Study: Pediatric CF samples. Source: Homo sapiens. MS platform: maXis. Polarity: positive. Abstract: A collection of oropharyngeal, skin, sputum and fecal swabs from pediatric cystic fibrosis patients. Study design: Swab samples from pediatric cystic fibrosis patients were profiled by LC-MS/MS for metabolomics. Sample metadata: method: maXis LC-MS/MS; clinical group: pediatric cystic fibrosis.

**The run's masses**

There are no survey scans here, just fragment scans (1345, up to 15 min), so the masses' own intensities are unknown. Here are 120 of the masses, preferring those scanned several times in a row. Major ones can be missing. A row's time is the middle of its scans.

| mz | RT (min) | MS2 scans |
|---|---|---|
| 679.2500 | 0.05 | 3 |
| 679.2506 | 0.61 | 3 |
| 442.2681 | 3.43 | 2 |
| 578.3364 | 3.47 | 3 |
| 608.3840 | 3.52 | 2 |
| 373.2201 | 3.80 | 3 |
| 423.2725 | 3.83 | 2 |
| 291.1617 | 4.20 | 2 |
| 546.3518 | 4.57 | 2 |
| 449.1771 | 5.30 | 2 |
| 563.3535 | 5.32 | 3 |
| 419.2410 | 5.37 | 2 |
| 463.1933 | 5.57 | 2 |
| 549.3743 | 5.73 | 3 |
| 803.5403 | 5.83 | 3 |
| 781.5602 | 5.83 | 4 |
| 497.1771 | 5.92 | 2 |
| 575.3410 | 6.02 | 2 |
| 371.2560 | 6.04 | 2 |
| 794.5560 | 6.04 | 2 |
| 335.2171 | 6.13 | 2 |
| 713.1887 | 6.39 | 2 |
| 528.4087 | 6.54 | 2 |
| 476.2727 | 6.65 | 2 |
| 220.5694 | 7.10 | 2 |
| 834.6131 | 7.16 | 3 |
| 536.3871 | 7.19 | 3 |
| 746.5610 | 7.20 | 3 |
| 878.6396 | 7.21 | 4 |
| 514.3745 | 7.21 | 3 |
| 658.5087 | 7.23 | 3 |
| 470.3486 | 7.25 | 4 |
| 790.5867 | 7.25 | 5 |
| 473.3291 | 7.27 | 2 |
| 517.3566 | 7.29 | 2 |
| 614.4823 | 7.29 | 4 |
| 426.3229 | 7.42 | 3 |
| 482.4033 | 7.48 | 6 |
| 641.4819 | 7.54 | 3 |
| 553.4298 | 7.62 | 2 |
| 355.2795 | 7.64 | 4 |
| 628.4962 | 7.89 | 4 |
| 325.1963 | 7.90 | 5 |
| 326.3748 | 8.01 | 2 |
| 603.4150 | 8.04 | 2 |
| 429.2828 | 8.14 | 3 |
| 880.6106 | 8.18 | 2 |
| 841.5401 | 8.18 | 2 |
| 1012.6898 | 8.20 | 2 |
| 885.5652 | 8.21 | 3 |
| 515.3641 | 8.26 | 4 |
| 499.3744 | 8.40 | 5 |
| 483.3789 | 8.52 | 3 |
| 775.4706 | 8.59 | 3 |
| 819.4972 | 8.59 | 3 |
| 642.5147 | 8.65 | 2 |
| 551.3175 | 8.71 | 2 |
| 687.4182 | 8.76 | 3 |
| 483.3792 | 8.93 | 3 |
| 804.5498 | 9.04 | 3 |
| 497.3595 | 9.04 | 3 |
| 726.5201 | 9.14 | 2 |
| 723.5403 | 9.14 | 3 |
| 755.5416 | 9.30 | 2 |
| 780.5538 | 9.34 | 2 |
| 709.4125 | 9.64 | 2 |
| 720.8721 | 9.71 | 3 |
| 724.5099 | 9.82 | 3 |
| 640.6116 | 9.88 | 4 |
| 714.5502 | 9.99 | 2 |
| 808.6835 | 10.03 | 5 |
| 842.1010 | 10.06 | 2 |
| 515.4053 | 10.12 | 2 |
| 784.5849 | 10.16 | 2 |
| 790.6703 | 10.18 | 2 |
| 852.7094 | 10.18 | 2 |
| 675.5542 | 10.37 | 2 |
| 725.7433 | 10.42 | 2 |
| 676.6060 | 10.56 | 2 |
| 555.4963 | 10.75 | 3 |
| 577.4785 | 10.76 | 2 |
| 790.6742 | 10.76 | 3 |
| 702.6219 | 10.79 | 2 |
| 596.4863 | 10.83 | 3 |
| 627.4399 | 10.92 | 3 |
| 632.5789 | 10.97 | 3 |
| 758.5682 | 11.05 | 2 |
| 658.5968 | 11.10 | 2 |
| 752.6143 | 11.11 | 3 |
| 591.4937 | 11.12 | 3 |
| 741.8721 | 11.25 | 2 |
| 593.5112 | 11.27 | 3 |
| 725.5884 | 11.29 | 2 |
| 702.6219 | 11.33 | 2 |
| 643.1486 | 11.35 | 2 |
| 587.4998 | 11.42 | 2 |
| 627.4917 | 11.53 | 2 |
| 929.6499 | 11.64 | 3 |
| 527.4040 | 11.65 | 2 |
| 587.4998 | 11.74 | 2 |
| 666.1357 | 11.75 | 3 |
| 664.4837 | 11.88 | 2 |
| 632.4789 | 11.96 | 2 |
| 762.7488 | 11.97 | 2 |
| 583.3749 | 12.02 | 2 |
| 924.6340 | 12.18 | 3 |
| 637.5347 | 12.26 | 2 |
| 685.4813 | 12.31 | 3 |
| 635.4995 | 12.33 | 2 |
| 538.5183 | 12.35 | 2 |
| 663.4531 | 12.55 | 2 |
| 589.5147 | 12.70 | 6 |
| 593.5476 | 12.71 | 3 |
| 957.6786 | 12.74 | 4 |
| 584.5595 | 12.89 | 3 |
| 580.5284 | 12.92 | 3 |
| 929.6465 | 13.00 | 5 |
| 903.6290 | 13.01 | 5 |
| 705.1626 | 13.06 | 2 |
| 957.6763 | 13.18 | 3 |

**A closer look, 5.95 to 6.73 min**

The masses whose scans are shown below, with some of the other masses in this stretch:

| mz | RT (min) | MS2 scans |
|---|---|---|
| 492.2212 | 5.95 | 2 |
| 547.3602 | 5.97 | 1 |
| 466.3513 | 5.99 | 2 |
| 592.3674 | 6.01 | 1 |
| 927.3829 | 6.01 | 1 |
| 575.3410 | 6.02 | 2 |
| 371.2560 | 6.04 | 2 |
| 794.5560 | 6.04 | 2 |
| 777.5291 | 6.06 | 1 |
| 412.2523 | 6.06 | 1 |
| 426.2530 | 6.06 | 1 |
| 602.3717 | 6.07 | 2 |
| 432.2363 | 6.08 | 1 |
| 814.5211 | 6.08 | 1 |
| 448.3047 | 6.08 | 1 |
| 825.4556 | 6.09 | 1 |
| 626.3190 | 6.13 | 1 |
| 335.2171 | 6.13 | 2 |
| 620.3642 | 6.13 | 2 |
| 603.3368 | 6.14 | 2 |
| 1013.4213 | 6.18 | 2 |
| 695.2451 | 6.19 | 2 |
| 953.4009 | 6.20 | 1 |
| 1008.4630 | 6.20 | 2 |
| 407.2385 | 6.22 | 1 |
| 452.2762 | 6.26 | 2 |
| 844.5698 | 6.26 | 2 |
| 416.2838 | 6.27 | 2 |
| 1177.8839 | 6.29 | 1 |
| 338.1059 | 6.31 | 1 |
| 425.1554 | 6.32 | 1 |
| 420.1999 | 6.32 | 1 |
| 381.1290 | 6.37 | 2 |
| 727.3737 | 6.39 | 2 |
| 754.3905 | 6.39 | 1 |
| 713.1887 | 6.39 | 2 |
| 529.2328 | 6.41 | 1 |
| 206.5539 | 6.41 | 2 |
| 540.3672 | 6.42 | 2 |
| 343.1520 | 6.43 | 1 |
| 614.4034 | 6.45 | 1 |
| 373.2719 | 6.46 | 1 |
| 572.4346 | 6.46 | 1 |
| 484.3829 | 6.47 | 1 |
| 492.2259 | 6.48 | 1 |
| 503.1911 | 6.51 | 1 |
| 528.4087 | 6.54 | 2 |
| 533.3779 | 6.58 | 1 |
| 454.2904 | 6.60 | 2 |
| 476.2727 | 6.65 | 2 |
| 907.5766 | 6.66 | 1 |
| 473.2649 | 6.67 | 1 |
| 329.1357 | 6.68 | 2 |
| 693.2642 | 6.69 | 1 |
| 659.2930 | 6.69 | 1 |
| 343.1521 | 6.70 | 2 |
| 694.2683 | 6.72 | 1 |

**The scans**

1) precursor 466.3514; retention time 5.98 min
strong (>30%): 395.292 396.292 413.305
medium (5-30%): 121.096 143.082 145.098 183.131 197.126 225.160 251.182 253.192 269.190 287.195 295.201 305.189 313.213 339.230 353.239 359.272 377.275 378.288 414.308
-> Composition C27H48NO5+; not identified further. Much of the strong signal is not assigned to this ion.

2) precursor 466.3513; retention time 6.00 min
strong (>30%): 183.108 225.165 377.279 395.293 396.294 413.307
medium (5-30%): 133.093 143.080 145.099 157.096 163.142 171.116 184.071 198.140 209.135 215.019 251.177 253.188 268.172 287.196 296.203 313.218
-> Best ion formula, uncertain: C27H48NO5+. Much of the strong signal is not assigned to this ion.

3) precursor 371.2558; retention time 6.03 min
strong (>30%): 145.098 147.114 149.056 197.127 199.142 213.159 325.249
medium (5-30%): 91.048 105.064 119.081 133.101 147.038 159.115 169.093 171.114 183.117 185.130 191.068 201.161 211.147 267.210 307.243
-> Composition C24H35O3+; not identified further. Much of the strong signal is not assigned to this ion.

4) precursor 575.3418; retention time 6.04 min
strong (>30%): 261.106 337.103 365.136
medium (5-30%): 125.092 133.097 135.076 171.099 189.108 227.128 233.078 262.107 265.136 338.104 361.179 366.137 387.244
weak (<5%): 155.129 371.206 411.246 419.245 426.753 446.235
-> Best ion formula, uncertain: C29H51O11+. A better scan would help confirm this. Much of the strong signal is not assigned to this ion.

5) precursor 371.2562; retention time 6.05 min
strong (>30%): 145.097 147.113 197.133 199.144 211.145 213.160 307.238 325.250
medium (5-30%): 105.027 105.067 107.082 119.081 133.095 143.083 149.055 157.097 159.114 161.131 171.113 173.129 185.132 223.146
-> Composition C24H35O3+; not identified further. A better scan would help confirm this. Much of the strong signal is not assigned to this ion.

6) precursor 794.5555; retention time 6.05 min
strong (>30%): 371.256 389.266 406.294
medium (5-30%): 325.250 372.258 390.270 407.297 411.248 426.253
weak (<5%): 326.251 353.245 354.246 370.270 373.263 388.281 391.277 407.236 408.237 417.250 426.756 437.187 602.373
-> Best ion formula, uncertain: C48H76NO8+. This ion alone may not settle the call.
Assigned peaks:
- 406.294 C24H40NO4+
- 389.266 C24H37O4+
- 371.256 C24H35O3+
- 325.250 C23H33O+

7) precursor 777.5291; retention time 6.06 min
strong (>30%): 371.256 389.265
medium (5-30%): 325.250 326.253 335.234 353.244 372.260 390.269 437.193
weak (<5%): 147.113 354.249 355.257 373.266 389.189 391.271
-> Best ion formula, uncertain: C48H73O8+. A better scan would help confirm this.
Assigned peaks:
- 437.193 C26H29O6+
- 389.265 C24H37O4+
- 371.256 C24H35O3+
- 325.250 C23H33O+

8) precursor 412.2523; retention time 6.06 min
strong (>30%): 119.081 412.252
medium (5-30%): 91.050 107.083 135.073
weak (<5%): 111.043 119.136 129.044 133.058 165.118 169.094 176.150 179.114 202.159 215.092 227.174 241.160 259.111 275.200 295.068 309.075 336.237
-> Low-mass fragments fit 129.044 C8H5N2+, 119.081 C4H11N2O2+.

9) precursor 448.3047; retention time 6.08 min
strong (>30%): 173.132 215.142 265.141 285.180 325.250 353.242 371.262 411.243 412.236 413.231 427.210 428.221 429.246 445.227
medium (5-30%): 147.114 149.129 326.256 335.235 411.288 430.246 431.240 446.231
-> Composition C26H42NO5+; not identified further.

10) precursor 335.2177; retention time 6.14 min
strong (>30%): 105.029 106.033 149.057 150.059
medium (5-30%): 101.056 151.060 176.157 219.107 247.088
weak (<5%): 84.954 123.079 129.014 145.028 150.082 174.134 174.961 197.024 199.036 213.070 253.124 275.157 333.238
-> Best ion formula, uncertain: C18H32NaO4+. A better scan would help confirm this. Much of the strong signal is not assigned to this ion.

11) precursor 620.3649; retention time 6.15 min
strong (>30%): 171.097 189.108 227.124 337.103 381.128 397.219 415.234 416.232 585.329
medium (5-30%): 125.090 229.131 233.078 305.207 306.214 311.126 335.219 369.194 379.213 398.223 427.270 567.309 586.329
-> Best ion formula, uncertain: C30H54NO12+. A better scan would help confirm this.

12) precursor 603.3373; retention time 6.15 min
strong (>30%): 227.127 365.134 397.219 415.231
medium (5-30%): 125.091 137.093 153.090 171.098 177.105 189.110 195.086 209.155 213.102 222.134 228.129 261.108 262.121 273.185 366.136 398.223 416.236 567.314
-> Best ion formula, uncertain: C30H51O12+.

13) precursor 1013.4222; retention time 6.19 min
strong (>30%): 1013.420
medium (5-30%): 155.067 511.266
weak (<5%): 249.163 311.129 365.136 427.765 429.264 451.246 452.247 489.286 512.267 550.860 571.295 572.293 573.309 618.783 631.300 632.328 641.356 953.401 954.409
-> Best ion formula, uncertain: C46H70NaO23+. A better scan would help confirm this.
Assigned peaks:
- 1013.420 C46H70NaO23+ (precursor)
- 954.409 C46H66O21+•
- 632.328 C36H49NaO8+•
- 573.309 C25H49O14+
- 572.293 C30H45NaO9+•
- 571.295 C25H47O14+
- 429.264 C26H37O5+
- 249.163 C19H21+
- 155.067 C6H12NaO3+

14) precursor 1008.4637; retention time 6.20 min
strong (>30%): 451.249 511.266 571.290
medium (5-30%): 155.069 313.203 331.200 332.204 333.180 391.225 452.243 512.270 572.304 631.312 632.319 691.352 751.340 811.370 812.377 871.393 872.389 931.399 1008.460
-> Best ion formula, uncertain: C46H74NO23+. This ion alone may not settle the call.
Assigned peaks:
- 1008.460 C46H74NO23+ (precursor)
- 931.399 C43H65NO21+•
- 872.389 C41H62NO19+
- 871.393 C42H63O19+
- 812.377 C32H62NO22+
- 811.370 C40H59O17+
- 691.352 C33H55O15+
- 572.304 C28H46NO11+
- 571.290 C32H43O9+
- 511.266 C30H39O7+
- 452.243 C27H34NO5+
- 451.249 C31H33NO2+•
- 391.225 C26H31O3+
- 155.069 C8H11O3+

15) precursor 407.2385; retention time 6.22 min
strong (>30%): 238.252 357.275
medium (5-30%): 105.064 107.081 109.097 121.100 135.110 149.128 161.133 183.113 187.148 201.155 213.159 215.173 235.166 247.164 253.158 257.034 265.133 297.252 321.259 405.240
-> Low-mass fragments fit 149.128 C6H17N2O2+, 107.081 C3H11N2O2+.

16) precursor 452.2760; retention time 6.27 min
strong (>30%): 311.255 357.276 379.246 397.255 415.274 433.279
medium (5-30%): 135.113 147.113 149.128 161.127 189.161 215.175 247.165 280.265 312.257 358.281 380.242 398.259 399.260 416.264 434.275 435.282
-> [M+H]+ of LPE 16:1, C21H42NO7P (rule-based lipid annotation).

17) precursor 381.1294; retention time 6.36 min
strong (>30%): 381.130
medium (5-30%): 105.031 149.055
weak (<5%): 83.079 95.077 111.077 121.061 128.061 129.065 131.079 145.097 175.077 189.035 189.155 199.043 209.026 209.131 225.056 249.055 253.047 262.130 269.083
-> Best ion formula, uncertain: C20H22NaO6+. A better scan would help confirm this.

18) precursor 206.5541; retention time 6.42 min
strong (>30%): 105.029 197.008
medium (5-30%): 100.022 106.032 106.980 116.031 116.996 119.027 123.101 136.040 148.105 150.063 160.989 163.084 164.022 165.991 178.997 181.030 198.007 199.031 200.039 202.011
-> Not annotated.

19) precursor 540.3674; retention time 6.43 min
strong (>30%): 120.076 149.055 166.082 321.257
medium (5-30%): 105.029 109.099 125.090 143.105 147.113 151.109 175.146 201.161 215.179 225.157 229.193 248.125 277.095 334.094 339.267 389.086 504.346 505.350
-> [M+H]+ of C33H49NO5; a weak lead is Phenylalanine conjugated chenodeoxycholic acid, CC(CCC(=O)NC(Cc1ccccc1)C(=O)O)C1CCC2C3C(O)CC4CC(O)CCC4(C)C3CCC12C or something close to it. Much of the strong signal is not assigned to this ion.

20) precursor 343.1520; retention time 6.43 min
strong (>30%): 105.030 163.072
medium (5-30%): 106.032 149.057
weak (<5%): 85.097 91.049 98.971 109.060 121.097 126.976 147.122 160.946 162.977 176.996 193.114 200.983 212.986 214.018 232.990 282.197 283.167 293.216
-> Composition C20H23O5+; not identified further. Much of the strong signal is not assigned to this ion.

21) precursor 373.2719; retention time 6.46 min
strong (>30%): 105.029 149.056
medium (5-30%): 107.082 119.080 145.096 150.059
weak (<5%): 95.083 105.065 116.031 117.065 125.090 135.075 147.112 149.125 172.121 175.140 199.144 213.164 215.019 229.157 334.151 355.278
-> Best ion formula, uncertain: C24H37O3+. Much of the strong signal is not assigned to this ion.

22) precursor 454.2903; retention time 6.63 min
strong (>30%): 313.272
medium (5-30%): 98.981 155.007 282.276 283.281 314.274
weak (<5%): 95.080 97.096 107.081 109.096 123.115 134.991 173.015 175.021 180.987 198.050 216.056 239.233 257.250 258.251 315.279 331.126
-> Level 3: LPE 16:0 | C21H44NO7P | [M+H]+.
Assigned peaks:
- 313.272 C19H37O3+

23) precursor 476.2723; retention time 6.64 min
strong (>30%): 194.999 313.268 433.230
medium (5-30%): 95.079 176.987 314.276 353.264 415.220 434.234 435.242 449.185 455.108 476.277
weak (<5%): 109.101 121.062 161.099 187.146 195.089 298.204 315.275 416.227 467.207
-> Appears at about the same time as scan 22, and together they fit one molecule, C21H44NO7P, as [M+H]+ there and [M+Na]+ here. A weak lead: LPE 16:0, C21H44NO7P, [M+Na]+.
Assigned peaks:
- 476.277 C21H44NNaO7P+ (precursor)
- 433.230 C19H39NaO7P+ (loss of C2H5N)
- 415.220 C19H37NaO6P+ (loss of C2H7NO)
- 353.264 C19H38NaO4+
- 109.101 C8H13+

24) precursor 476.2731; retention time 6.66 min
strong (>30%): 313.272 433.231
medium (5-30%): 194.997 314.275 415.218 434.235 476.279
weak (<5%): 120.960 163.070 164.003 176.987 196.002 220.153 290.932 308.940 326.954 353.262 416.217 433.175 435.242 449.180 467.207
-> Elutes with scan 22, and the two masses fit one molecule, C21H44NO7P, as [M+H]+ there and [M+Na]+ here. A weak lead: LPE 16:0, C21H44NO7P, [M+Na]+. A better scan would help confirm this.
Assigned peaks:
- 476.279 C21H44NNaO7P+ (precursor)
- 433.231 C19H39NaO7P+ (loss of C2H5N)
- 313.272 C19H37O3+

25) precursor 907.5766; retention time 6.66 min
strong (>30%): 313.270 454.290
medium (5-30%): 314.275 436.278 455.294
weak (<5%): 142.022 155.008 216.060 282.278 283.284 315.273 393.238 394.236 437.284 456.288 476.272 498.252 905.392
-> Comes out with scan 22, and the two masses fit one molecule, C21H44NO7P, as [M+H]+ there and [2M+H]+ here. The ion is then C42H89N2O14P2+.

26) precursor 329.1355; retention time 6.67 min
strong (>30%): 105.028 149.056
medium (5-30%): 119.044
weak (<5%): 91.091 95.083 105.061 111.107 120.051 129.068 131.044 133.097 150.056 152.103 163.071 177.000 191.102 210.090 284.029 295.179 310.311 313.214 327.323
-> C19H21O5+; most likely C19H20O5 as [M+H]+. No structure assigned. Much of the strong signal is not assigned to this ion.

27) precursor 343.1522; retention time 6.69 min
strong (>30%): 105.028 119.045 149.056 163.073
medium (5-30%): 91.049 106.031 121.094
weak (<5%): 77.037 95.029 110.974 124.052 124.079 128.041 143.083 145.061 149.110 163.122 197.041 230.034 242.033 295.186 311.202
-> Composition C20H23O5+; not identified further. Much of the strong signal is not assigned to this ion.

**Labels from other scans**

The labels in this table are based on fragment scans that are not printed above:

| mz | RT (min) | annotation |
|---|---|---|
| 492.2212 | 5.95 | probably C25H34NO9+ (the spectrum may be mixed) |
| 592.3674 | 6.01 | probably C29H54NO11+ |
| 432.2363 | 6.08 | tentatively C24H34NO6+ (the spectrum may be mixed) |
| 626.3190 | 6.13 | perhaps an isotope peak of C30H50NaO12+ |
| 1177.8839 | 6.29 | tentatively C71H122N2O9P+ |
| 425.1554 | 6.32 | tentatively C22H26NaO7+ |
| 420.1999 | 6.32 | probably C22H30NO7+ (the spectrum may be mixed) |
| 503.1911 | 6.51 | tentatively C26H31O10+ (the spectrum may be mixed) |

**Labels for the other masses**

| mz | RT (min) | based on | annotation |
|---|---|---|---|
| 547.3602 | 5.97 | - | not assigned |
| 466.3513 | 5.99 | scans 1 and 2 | probably C27H48NO5+ (the spectrum may be mixed) |
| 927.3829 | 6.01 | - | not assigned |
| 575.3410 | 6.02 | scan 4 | tentatively C29H51O11+ (the spectrum may be mixed) |
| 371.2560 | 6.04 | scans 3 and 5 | probably C24H35O3+ (the spectrum may be mixed) |
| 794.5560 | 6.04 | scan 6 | tentatively C48H76NO8+ |
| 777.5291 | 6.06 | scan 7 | tentatively C48H73O8+ |
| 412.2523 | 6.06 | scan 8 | not assigned |
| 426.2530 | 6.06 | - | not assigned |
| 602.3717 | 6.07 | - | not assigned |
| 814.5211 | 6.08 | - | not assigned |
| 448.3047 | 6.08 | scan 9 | probably C26H42NO5+ |
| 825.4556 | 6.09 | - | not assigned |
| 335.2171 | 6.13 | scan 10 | tentatively C18H32NaO4+ (the spectrum may be mixed) |
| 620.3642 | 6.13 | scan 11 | tentatively C30H54NO12+ |
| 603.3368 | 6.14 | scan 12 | tentatively C30H51O12+ |
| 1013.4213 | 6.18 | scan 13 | tentatively C46H70NaO23+ |
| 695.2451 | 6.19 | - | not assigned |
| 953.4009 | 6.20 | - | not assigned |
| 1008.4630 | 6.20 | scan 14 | tentatively C46H74NO23+ |
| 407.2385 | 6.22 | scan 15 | not assigned |
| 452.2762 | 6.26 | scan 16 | LPE 16:1, C21H42NO7P [M+H]+ |
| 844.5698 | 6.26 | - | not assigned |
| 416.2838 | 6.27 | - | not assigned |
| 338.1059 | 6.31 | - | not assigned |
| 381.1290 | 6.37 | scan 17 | tentatively C20H22NaO6+ |
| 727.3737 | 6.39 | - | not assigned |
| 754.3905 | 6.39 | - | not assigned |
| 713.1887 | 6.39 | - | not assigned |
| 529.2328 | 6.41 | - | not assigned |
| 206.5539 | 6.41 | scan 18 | not assigned |
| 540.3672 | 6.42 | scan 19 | tentatively Phenylalanine conjugated chenodeoxycholic acid or an isomer, C33H49NO5 [M+H]+ (the spectrum may be mixed) |
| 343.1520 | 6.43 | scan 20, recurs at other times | probably C20H23O5+ (the spectrum may be mixed) (perhaps background, or a peak's tail) |
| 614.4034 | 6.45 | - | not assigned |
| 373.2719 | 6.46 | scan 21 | tentatively C24H37O3+ (the spectrum may be mixed) |
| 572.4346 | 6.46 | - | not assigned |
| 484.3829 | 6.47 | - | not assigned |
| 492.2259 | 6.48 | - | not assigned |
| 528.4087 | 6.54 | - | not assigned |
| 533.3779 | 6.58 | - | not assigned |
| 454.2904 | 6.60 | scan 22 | LPE 16:0, C21H44NO7P [M+H]+ |
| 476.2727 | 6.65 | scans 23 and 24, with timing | probably [M+Na]+ of the molecule that gives 454.2904 (LPE 16:0) |
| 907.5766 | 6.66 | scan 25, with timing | probably [2M+H]+ of the molecule that gives 454.2904 (LPE 16:0) |
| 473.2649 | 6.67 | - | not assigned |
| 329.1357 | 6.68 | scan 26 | probably C19H20O5 [M+H]+ (the spectrum may be mixed) |
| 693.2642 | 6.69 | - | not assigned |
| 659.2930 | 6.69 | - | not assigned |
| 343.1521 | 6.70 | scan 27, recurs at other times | probably C20H23O5+ (the spectrum may be mixed) (perhaps background, or a peak's tail) |
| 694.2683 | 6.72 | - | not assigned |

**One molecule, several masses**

- At 6.60 min, 3 masses probably come from one molecule, LPE 16:0 (C21H44NO7P): 454.2904 [M+H]+, 476.2727 [M+Na]+ and 907.5766 [2M+H]+.